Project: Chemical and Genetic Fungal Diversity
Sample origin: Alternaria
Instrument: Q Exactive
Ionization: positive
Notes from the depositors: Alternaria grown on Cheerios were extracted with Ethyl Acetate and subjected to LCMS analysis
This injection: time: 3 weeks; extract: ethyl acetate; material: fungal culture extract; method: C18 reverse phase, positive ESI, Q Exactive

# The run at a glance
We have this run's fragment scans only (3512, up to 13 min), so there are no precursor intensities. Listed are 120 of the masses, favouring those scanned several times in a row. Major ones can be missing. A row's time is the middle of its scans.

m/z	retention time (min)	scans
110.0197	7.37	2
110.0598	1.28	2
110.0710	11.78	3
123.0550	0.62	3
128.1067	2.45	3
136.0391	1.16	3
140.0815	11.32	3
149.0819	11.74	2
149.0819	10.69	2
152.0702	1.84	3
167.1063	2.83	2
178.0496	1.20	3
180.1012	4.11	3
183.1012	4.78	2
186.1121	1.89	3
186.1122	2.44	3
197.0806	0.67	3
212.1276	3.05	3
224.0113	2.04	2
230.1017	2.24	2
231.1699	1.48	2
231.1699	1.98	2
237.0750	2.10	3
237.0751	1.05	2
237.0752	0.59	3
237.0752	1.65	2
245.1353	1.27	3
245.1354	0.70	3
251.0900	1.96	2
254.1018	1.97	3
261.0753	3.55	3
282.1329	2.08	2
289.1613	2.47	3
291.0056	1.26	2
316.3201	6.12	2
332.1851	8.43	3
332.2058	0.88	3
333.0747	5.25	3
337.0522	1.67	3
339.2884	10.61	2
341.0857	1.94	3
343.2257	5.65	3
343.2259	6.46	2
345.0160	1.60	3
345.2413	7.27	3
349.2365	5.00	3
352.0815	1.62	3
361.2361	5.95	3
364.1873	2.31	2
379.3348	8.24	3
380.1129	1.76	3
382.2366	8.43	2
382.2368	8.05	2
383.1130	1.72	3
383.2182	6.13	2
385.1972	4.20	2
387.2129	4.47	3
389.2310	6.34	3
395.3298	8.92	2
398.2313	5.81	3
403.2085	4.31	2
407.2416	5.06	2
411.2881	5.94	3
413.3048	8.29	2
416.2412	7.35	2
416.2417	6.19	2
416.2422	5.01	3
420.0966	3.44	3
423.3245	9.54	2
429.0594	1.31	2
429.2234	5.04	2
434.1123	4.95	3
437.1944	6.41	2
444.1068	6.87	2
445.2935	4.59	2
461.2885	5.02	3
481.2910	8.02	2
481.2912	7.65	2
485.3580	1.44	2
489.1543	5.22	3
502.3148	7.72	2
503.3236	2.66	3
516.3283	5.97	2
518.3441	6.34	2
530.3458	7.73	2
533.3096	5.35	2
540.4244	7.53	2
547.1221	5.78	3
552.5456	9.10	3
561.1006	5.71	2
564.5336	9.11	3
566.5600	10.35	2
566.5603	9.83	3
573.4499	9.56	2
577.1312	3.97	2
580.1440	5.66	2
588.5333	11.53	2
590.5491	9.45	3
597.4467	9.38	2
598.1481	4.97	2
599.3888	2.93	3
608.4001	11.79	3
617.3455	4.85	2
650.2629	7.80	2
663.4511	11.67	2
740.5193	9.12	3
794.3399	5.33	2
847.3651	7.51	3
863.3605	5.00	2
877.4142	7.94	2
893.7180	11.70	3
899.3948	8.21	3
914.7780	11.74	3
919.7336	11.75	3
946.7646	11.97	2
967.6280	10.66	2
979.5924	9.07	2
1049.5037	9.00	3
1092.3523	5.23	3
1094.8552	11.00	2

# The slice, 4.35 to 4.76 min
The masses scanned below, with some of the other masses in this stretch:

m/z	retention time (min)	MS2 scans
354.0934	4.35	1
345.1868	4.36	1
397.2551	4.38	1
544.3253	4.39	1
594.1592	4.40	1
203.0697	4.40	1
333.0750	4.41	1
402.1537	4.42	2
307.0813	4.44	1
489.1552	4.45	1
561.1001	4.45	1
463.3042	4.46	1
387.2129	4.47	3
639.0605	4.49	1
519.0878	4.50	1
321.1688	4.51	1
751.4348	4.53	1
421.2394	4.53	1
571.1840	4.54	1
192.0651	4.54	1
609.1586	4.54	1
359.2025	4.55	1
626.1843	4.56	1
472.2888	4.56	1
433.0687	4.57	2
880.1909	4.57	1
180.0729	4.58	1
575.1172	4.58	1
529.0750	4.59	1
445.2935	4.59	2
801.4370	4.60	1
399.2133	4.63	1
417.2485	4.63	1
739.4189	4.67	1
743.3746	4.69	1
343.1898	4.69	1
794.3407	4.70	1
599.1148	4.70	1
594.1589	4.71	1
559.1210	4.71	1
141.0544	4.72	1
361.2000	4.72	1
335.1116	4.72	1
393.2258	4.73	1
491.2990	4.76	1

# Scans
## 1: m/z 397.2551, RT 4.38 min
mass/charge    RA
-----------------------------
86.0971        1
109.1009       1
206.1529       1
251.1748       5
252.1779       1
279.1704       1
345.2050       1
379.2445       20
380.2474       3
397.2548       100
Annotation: C20H38NaO6+; most likely C20H38O6 as [M+Na]+. No structure assigned. (p = 0.90) Class: Prenol lipids.

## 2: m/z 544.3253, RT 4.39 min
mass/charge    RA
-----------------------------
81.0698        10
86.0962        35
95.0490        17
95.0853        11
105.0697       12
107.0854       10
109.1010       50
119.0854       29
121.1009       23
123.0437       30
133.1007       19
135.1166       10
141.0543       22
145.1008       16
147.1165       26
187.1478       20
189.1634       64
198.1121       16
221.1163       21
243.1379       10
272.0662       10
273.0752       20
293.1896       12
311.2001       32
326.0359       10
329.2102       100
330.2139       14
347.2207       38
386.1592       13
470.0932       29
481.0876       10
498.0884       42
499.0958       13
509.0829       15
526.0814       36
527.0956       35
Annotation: Small ions: 147.1165 C11H15+, 123.0437 C7H7O2+, 119.0854 C9H11+, 109.1010 C8H13+, 86.0962 C5H12N+. Possible markers: 86.0962 (leucine or isoleucine immonium). Candidate ion formulas, none certain: C31H46NO7+, score 0.51. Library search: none.

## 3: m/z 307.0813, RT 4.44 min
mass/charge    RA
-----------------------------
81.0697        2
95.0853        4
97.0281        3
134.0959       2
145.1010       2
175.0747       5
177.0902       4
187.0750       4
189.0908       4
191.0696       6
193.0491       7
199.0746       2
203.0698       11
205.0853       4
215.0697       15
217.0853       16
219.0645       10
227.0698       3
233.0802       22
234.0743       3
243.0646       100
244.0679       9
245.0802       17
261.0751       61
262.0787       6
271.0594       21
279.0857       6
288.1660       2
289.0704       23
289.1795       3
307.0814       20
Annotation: Precursor loses H2O to 289.0704, CH2O2 to 261.0751, CH2O2 + H2O to 243.0646, C2H2O3 to 233.0802. C15H15O7+; most likely C15H14O7 as [M+H]+. No structure assigned. (p = 0.87)

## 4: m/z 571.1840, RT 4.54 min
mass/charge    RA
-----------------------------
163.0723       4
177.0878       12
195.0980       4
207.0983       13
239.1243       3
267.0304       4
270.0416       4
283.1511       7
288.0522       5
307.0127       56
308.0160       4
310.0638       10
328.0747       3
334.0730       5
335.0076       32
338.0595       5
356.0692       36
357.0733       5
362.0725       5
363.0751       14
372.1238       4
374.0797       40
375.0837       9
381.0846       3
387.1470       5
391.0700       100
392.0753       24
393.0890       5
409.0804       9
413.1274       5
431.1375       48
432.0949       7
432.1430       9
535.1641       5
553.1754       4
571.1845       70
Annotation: Level 4: C28H23FN8O5 | [M+H]+.

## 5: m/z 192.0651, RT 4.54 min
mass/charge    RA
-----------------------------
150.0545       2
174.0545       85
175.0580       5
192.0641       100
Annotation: Ion formula C10H10NO3+; adduct and structure open. (p = 1.00)

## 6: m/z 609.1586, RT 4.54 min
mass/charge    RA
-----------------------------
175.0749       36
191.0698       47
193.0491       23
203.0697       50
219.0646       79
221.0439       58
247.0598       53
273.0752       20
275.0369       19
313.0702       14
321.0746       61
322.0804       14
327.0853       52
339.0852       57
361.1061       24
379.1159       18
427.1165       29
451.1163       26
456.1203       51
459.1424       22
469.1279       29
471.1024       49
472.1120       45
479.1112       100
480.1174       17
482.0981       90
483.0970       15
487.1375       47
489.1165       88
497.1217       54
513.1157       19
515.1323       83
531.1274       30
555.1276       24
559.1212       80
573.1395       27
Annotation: Tentative composition C31H29O13+. (p = 0.90)

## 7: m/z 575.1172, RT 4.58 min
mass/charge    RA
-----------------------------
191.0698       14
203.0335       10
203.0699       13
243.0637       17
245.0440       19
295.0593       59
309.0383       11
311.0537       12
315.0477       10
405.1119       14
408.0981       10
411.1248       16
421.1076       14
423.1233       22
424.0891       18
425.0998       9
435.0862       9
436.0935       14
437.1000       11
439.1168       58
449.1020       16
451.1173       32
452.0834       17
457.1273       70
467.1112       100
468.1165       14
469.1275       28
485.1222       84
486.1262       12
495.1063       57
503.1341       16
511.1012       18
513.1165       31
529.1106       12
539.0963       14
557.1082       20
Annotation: C30H23O12+; most likely C30H22O12 as [M+H]+. No structure assigned. (p = 0.96)

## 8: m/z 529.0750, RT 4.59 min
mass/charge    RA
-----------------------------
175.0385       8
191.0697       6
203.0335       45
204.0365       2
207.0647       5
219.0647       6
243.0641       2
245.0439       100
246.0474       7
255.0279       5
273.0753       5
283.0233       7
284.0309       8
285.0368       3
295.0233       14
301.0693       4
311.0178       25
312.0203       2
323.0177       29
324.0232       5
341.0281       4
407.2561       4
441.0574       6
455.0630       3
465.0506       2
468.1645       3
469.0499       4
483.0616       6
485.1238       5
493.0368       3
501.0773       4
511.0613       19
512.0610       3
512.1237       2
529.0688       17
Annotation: C28H17O11+; most likely C28H16O11 as [M+H]+. No structure assigned. (p = 0.98)

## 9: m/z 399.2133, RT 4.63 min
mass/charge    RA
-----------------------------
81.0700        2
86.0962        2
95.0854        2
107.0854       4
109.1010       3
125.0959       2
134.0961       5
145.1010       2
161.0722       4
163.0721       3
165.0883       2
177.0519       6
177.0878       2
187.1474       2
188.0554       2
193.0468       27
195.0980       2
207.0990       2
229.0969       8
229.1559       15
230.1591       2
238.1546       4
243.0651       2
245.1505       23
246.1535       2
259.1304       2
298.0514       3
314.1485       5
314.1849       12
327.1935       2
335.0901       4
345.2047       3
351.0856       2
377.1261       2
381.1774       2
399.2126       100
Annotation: C22H32NaO5+; most likely C22H32O5 as [M+Na]+. No structure assigned. (p = 0.91)

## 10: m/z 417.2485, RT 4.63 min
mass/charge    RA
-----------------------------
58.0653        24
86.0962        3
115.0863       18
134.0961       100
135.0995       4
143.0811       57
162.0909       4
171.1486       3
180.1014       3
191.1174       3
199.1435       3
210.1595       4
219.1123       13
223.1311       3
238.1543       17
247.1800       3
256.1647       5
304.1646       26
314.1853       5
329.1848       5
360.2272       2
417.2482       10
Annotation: C22H33N4O4+; most likely C22H32N4O4 as [M+H]+. No structure assigned. (p = 1.00).
Candidates for C22H32N4O4 [M+H]+, with the chance of each: CC(C)CC1N=C(O)C(C)N(C)C(=O)CN=C(O)C(Cc2ccccc2)N(C)C1=O 14%; CC(C)CC1NC(=O)C(Cc2ccccc2)N(C)C(=O)CNC(=O)C(C)N(C)C1=O (in silico) 3%; something else 83%

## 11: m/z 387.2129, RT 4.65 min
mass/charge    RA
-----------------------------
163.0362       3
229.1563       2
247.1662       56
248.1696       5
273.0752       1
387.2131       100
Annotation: C21H32NaO5+; most likely C21H32O5 as [M+Na]+. No structure assigned. (p = 0.97).
Candidates for C21H32O5 [M+Na]+, with the chance of each: Talarolutin B, CC1CC(=O)C2=C(O1)OC1(C)CCC3C(C)(C)C(O)CC(O)C3(C)C1C2 21%; Tricycloalternarene 6a, CC(CCC(O)C(C)(C)O)C1=CCC2(C)OC3=C(CC12)C(=O)CCC3O 11%; Tricycloalternarene E, CC(CO)CCCC(C)C1=CCC2(C)OC3=C(CC12O)C(=O)C(O)CC3 11%; Tricycloalternarene 6b, CC(CCC(O)C(C)(C)O)C1=CCC2(C)OC3=C(CC12)C(=O)C(O)CC3 8%; something else 49%

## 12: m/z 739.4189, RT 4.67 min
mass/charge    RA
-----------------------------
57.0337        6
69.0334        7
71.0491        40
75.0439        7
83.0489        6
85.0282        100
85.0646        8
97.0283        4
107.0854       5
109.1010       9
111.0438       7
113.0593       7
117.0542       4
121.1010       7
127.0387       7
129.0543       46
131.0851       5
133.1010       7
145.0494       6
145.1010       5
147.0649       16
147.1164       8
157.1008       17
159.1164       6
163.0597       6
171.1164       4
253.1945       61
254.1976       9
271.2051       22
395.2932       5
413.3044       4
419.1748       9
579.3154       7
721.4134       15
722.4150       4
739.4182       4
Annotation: Small ions: 157.1008 C12H13+, 147.0649 C6H11O4+, 129.0543 C6H9O3+, 85.0282 C4H5O2+, 71.0491 C4H7O+. Candidate ion formulas, none certain: C34H63N2O15+, score 0.15. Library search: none.

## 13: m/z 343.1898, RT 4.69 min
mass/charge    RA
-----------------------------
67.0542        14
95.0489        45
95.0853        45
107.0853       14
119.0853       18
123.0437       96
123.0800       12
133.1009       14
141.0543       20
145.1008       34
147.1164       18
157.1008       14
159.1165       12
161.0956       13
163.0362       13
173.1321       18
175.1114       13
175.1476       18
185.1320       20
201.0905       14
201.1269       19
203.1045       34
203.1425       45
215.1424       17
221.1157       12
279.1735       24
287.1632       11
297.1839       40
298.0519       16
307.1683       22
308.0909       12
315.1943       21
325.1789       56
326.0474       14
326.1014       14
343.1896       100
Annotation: Ion formula C21H27O4+; adduct and structure open. (p = 1.00)

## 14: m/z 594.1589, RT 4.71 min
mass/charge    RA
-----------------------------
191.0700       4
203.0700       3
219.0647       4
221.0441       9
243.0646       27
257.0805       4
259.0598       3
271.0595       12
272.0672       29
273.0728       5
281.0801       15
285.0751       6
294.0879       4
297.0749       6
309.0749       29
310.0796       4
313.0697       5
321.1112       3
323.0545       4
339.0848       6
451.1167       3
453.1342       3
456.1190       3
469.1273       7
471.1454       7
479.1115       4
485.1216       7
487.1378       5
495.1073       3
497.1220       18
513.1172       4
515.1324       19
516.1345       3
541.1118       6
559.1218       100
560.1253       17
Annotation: C30H28NO12+; most likely C30H24O12 as [M+NH4]+. No structure assigned. (p = 0.97).
Candidates for C30H24O12 [M+NH4]+, with the chance of each: COc1cc(O)c2c(c1)C1=C(c3c(O)c(O)cc(C)c3-c3cc(OC)cc(O)c3C(=O)O)C(=O)C(O)=CC1(C)OC2=O 20%; COc1cc(O)c2c(c1)C1=CC(=O)C3(O)Oc4c(O)cc(C)c(-c5cc(OC)cc(O)c5C(=O)O)c4C3C1(C)OC2=O (in silico) 3%; something else 77%

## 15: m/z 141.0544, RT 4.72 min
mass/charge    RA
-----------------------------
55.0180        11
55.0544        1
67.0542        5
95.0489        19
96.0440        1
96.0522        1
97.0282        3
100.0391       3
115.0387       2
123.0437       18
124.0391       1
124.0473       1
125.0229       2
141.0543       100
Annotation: Ion formula C7H9O3+; adduct and structure open. (p = 1.00)

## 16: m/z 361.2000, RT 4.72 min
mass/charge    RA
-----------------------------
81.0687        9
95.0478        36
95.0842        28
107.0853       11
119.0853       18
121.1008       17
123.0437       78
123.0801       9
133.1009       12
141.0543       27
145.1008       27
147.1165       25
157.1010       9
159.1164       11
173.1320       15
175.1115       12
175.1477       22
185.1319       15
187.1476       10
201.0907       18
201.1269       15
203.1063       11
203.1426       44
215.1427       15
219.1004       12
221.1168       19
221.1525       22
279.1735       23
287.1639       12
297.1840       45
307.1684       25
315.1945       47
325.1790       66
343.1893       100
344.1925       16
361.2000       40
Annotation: Ion formula C21H29O5+; adduct and structure open. (p = 1.00) Class: Prenol lipids.

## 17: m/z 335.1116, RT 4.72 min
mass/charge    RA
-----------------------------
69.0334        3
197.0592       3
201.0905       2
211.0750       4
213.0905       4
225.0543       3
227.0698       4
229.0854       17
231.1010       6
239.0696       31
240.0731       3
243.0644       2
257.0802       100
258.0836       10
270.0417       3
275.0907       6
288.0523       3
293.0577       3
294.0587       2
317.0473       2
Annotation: C17H19O7+; most likely C17H18O7 as [M+H]+. No structure assigned. (p = 0.98)

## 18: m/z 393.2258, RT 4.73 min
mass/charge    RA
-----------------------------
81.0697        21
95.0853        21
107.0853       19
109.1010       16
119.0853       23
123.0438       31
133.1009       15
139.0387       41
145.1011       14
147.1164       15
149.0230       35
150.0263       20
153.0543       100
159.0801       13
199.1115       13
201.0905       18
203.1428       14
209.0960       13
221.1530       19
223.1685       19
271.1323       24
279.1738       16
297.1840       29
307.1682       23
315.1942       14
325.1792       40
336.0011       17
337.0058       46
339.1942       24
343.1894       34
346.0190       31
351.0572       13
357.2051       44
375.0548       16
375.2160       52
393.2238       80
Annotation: C22H33O6+; most likely C22H32O6 as [M+H]+. No structure assigned. (p = 0.92)

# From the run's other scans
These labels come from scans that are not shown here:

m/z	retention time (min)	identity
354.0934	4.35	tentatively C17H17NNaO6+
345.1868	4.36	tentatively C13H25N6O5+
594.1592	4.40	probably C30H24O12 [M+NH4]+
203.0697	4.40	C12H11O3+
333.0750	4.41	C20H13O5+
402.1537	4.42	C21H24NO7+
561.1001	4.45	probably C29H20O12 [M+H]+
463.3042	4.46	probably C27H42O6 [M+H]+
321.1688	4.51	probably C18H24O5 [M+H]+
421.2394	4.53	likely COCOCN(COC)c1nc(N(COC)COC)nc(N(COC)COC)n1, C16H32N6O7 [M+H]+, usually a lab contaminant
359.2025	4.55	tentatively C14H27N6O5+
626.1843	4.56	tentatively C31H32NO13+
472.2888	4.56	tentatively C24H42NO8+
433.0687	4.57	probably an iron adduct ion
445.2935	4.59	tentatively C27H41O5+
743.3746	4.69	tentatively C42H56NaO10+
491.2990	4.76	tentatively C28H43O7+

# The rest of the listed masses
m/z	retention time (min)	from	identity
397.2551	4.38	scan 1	probably C20H38O6 [M+Na]+
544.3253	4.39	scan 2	not assigned
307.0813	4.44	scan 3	probably C15H14O7 [M+H]+
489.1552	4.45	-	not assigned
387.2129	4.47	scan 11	probably C21H32O5 [M+Na]+
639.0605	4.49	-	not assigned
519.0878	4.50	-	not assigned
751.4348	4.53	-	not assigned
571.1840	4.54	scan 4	probably C28H23FN8O5 [M+H]+
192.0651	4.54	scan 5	C10H10NO3+
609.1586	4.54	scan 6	tentatively C31H29O13+
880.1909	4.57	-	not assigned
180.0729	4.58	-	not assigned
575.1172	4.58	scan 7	probably C30H22O12 [M+H]+
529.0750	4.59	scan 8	probably C28H16O11 [M+H]+
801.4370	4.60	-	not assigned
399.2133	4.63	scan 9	probably C22H32O5 [M+Na]+
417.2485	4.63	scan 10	probably C22H32N4O4 [M+H]+
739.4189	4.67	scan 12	not assigned
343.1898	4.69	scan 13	C21H27O4+
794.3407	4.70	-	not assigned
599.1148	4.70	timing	probably [M+Na]+ of the molecule that gives 594.1589 (C30H24O12)
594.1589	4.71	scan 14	probably C30H24O12 [M+NH4]+
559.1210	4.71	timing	probably [M+H-H2O]+ of the molecule that gives 594.1589 (C30H24O12)
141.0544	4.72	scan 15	C7H9O3+
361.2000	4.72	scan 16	C21H29O5+
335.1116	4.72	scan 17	probably C17H18O7 [M+H]+
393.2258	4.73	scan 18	probably C22H32O6 [M+H]+

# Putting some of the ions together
- At 4.71 min, 3 masses probably come from one molecule, C30H24O12: 594.1589 [M+NH4]+, 599.1148 [M+Na]+ and 559.1210 [M+H-H2O]+.